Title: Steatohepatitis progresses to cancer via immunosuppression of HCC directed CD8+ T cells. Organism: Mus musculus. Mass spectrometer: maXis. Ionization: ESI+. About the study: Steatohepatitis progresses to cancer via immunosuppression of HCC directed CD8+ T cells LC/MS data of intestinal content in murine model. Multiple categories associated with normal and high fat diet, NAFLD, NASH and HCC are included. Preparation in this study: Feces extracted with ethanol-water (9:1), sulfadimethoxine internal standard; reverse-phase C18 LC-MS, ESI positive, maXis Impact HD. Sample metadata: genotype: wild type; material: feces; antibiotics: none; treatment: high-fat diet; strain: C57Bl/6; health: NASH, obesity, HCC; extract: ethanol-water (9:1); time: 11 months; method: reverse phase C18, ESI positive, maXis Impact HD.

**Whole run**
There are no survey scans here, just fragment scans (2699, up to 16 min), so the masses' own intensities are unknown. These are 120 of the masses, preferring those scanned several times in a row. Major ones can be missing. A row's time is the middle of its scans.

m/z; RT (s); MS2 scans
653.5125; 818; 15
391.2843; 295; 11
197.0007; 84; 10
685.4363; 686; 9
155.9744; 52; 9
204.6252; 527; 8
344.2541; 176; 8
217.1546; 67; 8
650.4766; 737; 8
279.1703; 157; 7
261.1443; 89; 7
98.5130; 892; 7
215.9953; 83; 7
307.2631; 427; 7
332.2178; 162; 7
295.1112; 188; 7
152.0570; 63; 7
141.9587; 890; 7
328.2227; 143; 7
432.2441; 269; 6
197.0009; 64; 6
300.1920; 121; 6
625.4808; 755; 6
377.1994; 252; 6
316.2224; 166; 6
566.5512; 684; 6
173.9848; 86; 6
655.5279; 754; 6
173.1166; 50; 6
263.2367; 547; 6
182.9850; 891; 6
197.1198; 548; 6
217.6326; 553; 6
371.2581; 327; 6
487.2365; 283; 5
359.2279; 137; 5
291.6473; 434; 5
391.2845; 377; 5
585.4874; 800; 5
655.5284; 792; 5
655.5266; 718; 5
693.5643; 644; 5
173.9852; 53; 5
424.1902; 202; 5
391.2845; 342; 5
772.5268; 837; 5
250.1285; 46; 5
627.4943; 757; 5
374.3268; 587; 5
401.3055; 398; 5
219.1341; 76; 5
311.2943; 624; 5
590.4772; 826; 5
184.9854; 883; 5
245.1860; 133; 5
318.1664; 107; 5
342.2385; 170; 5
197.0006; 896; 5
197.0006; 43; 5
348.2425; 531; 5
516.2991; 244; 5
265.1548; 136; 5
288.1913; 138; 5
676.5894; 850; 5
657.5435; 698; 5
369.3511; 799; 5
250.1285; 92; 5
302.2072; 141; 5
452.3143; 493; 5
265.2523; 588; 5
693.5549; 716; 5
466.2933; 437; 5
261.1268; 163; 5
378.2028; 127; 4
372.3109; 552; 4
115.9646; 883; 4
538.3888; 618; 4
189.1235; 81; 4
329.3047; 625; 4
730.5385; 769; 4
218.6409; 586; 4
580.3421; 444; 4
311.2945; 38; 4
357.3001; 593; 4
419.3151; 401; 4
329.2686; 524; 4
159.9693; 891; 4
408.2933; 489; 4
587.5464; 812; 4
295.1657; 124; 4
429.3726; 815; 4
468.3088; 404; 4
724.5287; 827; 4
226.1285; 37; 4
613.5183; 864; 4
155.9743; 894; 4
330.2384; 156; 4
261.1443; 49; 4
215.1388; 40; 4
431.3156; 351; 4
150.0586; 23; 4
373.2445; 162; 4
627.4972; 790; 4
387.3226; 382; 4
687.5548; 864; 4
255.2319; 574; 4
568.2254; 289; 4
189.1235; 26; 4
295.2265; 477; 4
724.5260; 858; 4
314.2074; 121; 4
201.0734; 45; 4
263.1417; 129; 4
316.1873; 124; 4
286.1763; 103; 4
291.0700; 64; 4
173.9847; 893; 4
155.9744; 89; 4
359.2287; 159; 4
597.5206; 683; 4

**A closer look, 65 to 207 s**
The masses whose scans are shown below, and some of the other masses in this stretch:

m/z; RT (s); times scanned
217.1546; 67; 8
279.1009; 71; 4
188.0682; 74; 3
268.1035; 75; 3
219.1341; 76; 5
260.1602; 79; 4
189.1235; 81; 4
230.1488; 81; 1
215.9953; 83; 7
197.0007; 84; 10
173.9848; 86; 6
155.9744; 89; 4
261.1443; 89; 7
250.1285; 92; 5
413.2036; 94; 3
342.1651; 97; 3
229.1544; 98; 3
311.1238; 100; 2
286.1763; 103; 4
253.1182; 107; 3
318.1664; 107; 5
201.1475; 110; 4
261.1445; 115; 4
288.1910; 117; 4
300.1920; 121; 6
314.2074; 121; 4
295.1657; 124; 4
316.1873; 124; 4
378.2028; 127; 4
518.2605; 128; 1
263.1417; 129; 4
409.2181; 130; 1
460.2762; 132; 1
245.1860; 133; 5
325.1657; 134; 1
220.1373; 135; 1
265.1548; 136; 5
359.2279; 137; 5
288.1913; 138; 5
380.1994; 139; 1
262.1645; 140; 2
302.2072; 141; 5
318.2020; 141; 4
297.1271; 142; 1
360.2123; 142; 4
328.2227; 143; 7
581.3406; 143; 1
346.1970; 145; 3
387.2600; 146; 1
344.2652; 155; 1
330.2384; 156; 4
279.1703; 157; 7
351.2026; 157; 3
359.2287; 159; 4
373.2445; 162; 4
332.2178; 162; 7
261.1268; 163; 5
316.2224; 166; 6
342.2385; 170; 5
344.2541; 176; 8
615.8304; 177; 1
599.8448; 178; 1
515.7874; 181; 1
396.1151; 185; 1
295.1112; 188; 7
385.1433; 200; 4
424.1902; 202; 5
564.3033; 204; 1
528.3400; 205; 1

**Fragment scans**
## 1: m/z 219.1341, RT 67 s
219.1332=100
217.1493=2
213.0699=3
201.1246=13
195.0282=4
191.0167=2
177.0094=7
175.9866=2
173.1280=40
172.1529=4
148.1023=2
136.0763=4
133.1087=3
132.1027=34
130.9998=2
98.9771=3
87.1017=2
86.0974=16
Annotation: Ion C9H19N2O4+, likely [M+H]+ of C9H18N2O4; structure open. This scan alone may not settle the call. Confidence 0.93.
Possible structures for C9H18N2O4 [M+H]+ (probability): Serylleucine, CC(C)CC(NC(=O)C(N)CO)C(=O)O: 0.31; Ser-Ile, CCC(C)C(NC(=O)C(N)CO)C(=O)O: 0.08; not listed: 0.61

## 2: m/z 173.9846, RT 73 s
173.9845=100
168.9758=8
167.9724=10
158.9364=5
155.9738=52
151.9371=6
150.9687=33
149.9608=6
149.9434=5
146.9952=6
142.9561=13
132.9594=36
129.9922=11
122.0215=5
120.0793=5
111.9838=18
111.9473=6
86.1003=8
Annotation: Reads as inorganic or metal-containing ion. Confidence 0.80.

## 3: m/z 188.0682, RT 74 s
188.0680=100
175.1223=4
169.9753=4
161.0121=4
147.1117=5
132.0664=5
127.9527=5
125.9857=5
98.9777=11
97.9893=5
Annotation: Ion formula probably C9H11NNaO2+. This ion alone may not settle the call.

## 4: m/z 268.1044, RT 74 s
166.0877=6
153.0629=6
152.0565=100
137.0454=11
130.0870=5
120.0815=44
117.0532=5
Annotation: Peaks explained: 152.0565 C5H6N5O+, 137.0454 C5H5N4O+, 120.0815 C8H10N+. [M+H]+ of C10H13N5O4; best candidate, uncertain: 2'-Deoxyguanosine, N=c1nc(O)c2ncn(C3CC(O)C(CO)O3)c2[nH]1. Confidence 0.57. Class: Purine nucleosides.
Possible structures for C10H13N5O4 [M+H]+ (probability): 2'-Deoxyguanosine, N=c1nc(O)c2ncn(C3CC(O)C(CO)O3)c2[nH]1: 0.57; Nc1nc(=O)c2ncn(C3OC(CO)CC3O)c2[nH]1: 0.04; not listed: 0.39

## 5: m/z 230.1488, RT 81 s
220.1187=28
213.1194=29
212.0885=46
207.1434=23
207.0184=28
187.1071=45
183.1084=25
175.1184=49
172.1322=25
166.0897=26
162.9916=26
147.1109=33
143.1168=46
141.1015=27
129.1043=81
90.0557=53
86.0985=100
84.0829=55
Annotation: Small ions: 90.0557 C3H8NO2+.

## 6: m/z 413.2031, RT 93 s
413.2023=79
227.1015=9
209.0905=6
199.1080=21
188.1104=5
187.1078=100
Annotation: Ion C18H29N4O7+, likely [M+H]+ of C18H28N4O7; structure open. Confidence 0.95. Class: Polypeptides.
Possible structures for C18H28N4O7 [M+H]+ (probability): CC(NC(=O)C1CCCN1C(=O)C(CCC(=O)O)NC(=O)C1CCCN1)C(=O)O (in silico): 0.20; not listed: 0.80

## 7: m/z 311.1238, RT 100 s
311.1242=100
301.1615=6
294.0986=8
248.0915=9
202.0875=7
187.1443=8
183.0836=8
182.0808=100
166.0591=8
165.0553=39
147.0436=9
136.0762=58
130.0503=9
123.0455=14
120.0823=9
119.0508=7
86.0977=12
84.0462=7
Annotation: Marker ions: 136.0762 tyrosine immonium. Level 3: C14H18N2O6 | [M+H]+ | Glutamyltyrosine or isomer | C(CC(N)C(=O)O)C(O)=NC(Cc1ccc(O)cc1)C(=O)O

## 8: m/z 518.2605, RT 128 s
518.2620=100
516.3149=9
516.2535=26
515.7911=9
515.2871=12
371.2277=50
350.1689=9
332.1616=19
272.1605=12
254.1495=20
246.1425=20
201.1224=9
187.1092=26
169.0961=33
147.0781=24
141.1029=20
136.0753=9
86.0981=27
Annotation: Small ions: 141.1029 C7H13N2O+.

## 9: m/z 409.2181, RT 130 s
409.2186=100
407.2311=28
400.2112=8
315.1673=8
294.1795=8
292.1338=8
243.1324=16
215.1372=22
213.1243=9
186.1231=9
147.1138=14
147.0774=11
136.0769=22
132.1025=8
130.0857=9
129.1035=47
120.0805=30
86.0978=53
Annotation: Small ions: 132.1025 C6H14NO2+, 120.0805 C8H10N+. Commonly read as 120.0805 (phenylalanine immonium), though other structures fit.

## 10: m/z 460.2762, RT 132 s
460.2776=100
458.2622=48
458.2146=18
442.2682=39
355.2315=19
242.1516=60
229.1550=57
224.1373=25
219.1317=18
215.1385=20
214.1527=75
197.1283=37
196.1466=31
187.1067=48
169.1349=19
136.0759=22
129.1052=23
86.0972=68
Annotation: Ion C20H38N5O7+, likely [M+H]+ of C20H37N5O7; structure open. This scan alone may not settle the call. Confidence 0.82.

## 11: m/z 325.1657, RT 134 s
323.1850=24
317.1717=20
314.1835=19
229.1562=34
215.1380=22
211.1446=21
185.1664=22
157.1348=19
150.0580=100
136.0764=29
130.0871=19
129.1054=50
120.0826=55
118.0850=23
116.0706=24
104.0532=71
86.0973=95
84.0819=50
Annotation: Small ions: 136.0764 C8H10NO+, 130.0871 C6H12NO2+, 116.0706 C5H10NO2+, 86.0973 C5H12N+. Commonly read as 136.0764 (tyrosine immonium), 86.0973 (leucine or isoleucine immonium), though other structures fit.

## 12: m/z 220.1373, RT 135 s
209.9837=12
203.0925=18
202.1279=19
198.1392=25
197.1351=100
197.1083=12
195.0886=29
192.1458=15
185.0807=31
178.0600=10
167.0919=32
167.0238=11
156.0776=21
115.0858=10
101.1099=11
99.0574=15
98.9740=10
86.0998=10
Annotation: Precursor loses H2O to 202.1279.

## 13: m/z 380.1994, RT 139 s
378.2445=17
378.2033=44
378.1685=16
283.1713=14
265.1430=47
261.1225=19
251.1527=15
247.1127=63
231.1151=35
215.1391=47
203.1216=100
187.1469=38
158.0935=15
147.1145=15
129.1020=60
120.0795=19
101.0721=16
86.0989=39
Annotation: Not annotated.

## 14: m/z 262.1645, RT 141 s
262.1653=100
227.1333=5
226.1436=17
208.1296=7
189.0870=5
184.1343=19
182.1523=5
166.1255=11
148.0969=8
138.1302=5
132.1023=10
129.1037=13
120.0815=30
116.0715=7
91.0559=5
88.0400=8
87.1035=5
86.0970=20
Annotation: Ion C12H24NO5+, likely [M+H]+ of C12H23NO5; structure open. Confidence 0.93.

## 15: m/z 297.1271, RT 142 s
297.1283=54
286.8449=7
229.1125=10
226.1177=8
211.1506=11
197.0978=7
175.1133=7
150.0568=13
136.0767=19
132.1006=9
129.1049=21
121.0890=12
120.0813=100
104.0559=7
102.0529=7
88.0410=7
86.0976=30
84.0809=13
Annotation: Ion C14H21N2O3S+, likely [M+H]+ of C14H20N2O3S; structure open. Confidence 0.92.
Possible structures for C14H20N2O3S [M+H]+ (probability): H-Phe-Met-OH, CSCCC(NC(=O)C(N)Cc1ccccc1)C(=O)O: 0.14; CSCCC(NC(=O)C(C)c1ccc(N)cc1)C(=O)O (in silico): 0.03; not listed: 0.83

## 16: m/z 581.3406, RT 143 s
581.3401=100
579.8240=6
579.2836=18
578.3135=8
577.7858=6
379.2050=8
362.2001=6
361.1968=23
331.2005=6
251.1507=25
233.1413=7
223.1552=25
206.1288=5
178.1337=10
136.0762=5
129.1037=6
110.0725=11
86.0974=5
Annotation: Ion C26H45N8O7+, likely [M+H]+ of C26H44N8O7; structure open. This scan alone may not settle the call. Confidence 0.90.

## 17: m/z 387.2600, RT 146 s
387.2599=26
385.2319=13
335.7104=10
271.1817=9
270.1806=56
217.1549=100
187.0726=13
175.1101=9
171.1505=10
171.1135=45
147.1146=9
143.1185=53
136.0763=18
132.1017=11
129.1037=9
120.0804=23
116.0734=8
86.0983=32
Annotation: Ion C18H35N4O5+, likely [M+H]+ of C18H34N4O5; structure open. Confidence 0.96.

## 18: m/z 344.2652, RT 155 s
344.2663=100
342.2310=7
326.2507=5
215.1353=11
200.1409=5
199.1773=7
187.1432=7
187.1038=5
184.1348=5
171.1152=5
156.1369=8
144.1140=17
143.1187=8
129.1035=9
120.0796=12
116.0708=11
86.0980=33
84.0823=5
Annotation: Small ions: 143.1187 C7H15N2O+, 116.0708 C5H10NO2+.

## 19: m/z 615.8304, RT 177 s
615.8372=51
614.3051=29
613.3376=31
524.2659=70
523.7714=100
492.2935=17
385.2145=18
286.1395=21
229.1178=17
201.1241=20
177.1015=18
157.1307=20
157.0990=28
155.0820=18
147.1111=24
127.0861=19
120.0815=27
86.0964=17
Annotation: Small ions: 155.0820 C7H11N2O2+, 120.0815 C8H10N+, 86.0964 C5H12N+. Commonly read as 120.0815 (phenylalanine immonium), 86.0964 (leucine or isoleucine immonium), though other structures fit.

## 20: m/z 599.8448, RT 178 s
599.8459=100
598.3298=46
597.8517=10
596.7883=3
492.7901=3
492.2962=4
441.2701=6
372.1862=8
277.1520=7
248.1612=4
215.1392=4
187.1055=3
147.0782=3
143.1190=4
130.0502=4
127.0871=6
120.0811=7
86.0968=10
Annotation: Small ions: 143.1190 C7H15N2O+, 130.0502 C5H8NO3+, 127.0871 C6H11N2O+, 120.0811 C8H10N+, 86.0968 C5H12N+. Commonly read as 120.0811 (phenylalanine immonium), 86.0968 (leucine or isoleucine immonium), though other structures fit.

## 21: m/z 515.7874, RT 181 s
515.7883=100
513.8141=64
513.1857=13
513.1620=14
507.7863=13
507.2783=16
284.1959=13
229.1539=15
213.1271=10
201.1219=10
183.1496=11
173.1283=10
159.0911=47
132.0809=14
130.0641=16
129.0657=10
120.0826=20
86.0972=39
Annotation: Small ions: 132.0809 C9H10N+, 129.0657 C5H9N2O2+, 86.0972 C5H12N+. Commonly read as 86.0972 (leucine or isoleucine immonium), though other structures fit.

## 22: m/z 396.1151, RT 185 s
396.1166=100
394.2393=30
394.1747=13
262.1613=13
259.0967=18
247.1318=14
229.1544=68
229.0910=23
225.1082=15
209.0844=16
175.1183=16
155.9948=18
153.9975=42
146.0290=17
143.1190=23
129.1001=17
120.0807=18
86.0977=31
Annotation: Small ions: 143.1190 C7H15N2O+, 120.0807 C8H10N+. Commonly read as 120.0807 (phenylalanine immonium), though other structures fit.

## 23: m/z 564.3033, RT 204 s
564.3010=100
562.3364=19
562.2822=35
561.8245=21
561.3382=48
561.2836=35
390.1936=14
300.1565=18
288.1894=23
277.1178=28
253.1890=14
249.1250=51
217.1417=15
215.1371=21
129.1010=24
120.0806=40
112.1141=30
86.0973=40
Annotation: Ion formula probably C27H42N5O8+. Confidence 0.53.

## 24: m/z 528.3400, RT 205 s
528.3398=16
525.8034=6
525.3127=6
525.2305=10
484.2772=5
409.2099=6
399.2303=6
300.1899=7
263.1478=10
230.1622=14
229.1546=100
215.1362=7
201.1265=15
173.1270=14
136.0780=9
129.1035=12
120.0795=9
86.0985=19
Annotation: Ion formula probably C25H46N5O7+. Confidence 0.53.

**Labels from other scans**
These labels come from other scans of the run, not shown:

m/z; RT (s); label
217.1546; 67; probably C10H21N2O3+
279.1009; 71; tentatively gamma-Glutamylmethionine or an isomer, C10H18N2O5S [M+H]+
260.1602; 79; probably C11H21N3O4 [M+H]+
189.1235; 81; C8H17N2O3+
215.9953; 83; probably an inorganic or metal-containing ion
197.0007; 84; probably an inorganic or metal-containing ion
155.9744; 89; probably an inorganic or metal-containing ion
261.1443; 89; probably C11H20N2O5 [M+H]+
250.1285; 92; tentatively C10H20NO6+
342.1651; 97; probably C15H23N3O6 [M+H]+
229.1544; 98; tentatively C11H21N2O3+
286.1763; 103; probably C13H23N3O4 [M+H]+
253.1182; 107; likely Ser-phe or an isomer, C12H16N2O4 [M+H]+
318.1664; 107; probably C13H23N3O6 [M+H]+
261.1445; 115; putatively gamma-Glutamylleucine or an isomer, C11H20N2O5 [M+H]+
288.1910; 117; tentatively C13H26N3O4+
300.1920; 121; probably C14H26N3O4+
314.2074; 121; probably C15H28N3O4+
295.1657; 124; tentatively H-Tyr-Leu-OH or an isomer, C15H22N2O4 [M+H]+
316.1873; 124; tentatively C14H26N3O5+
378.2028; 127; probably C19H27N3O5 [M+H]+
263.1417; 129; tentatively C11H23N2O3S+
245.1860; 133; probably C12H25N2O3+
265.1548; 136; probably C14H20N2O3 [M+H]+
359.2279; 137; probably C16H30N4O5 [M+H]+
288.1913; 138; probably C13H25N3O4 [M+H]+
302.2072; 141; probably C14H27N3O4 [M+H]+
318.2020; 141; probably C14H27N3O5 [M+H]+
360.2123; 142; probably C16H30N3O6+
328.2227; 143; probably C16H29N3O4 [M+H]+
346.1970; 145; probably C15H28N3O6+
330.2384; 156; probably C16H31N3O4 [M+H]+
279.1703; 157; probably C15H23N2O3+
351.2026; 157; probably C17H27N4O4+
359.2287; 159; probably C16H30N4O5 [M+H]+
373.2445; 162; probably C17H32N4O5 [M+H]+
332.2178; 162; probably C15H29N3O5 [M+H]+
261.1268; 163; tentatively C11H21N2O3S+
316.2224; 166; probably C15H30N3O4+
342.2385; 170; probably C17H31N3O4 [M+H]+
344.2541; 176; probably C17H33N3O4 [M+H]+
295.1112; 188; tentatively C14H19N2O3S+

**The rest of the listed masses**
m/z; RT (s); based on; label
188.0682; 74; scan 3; tentatively C9H11NNaO2+
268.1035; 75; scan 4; tentatively 2'-Deoxyguanosine, C10H13N5O4 [M+H]+
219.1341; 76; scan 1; probably C9H18N2O4 [M+H]+
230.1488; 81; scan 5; unlabelled
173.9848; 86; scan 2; probably an inorganic or metal-containing ion
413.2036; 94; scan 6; probably C18H28N4O7 [M+H]+
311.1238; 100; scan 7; tentatively Glutamyltyrosine or an isomer, C14H18N2O6 [M+H]+
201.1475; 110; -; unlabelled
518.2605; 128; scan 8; unlabelled
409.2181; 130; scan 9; unlabelled
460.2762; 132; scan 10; probably C20H37N5O7 [M+H]+
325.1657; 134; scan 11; unlabelled
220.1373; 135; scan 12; unlabelled
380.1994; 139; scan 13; unlabelled
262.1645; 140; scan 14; probably C12H23NO5 [M+H]+
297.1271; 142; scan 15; probably C14H20N2O3S [M+H]+
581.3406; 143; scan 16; probably C26H44N8O7 [M+H]+
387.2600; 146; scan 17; probably C18H34N4O5 [M+H]+
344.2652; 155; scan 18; unlabelled
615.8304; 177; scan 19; unlabelled
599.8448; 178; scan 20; unlabelled
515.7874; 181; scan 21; unlabelled
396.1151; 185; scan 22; unlabelled
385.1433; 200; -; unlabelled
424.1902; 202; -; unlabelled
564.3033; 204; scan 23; tentatively C27H42N5O8+
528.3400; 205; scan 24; tentatively C25H46N5O7+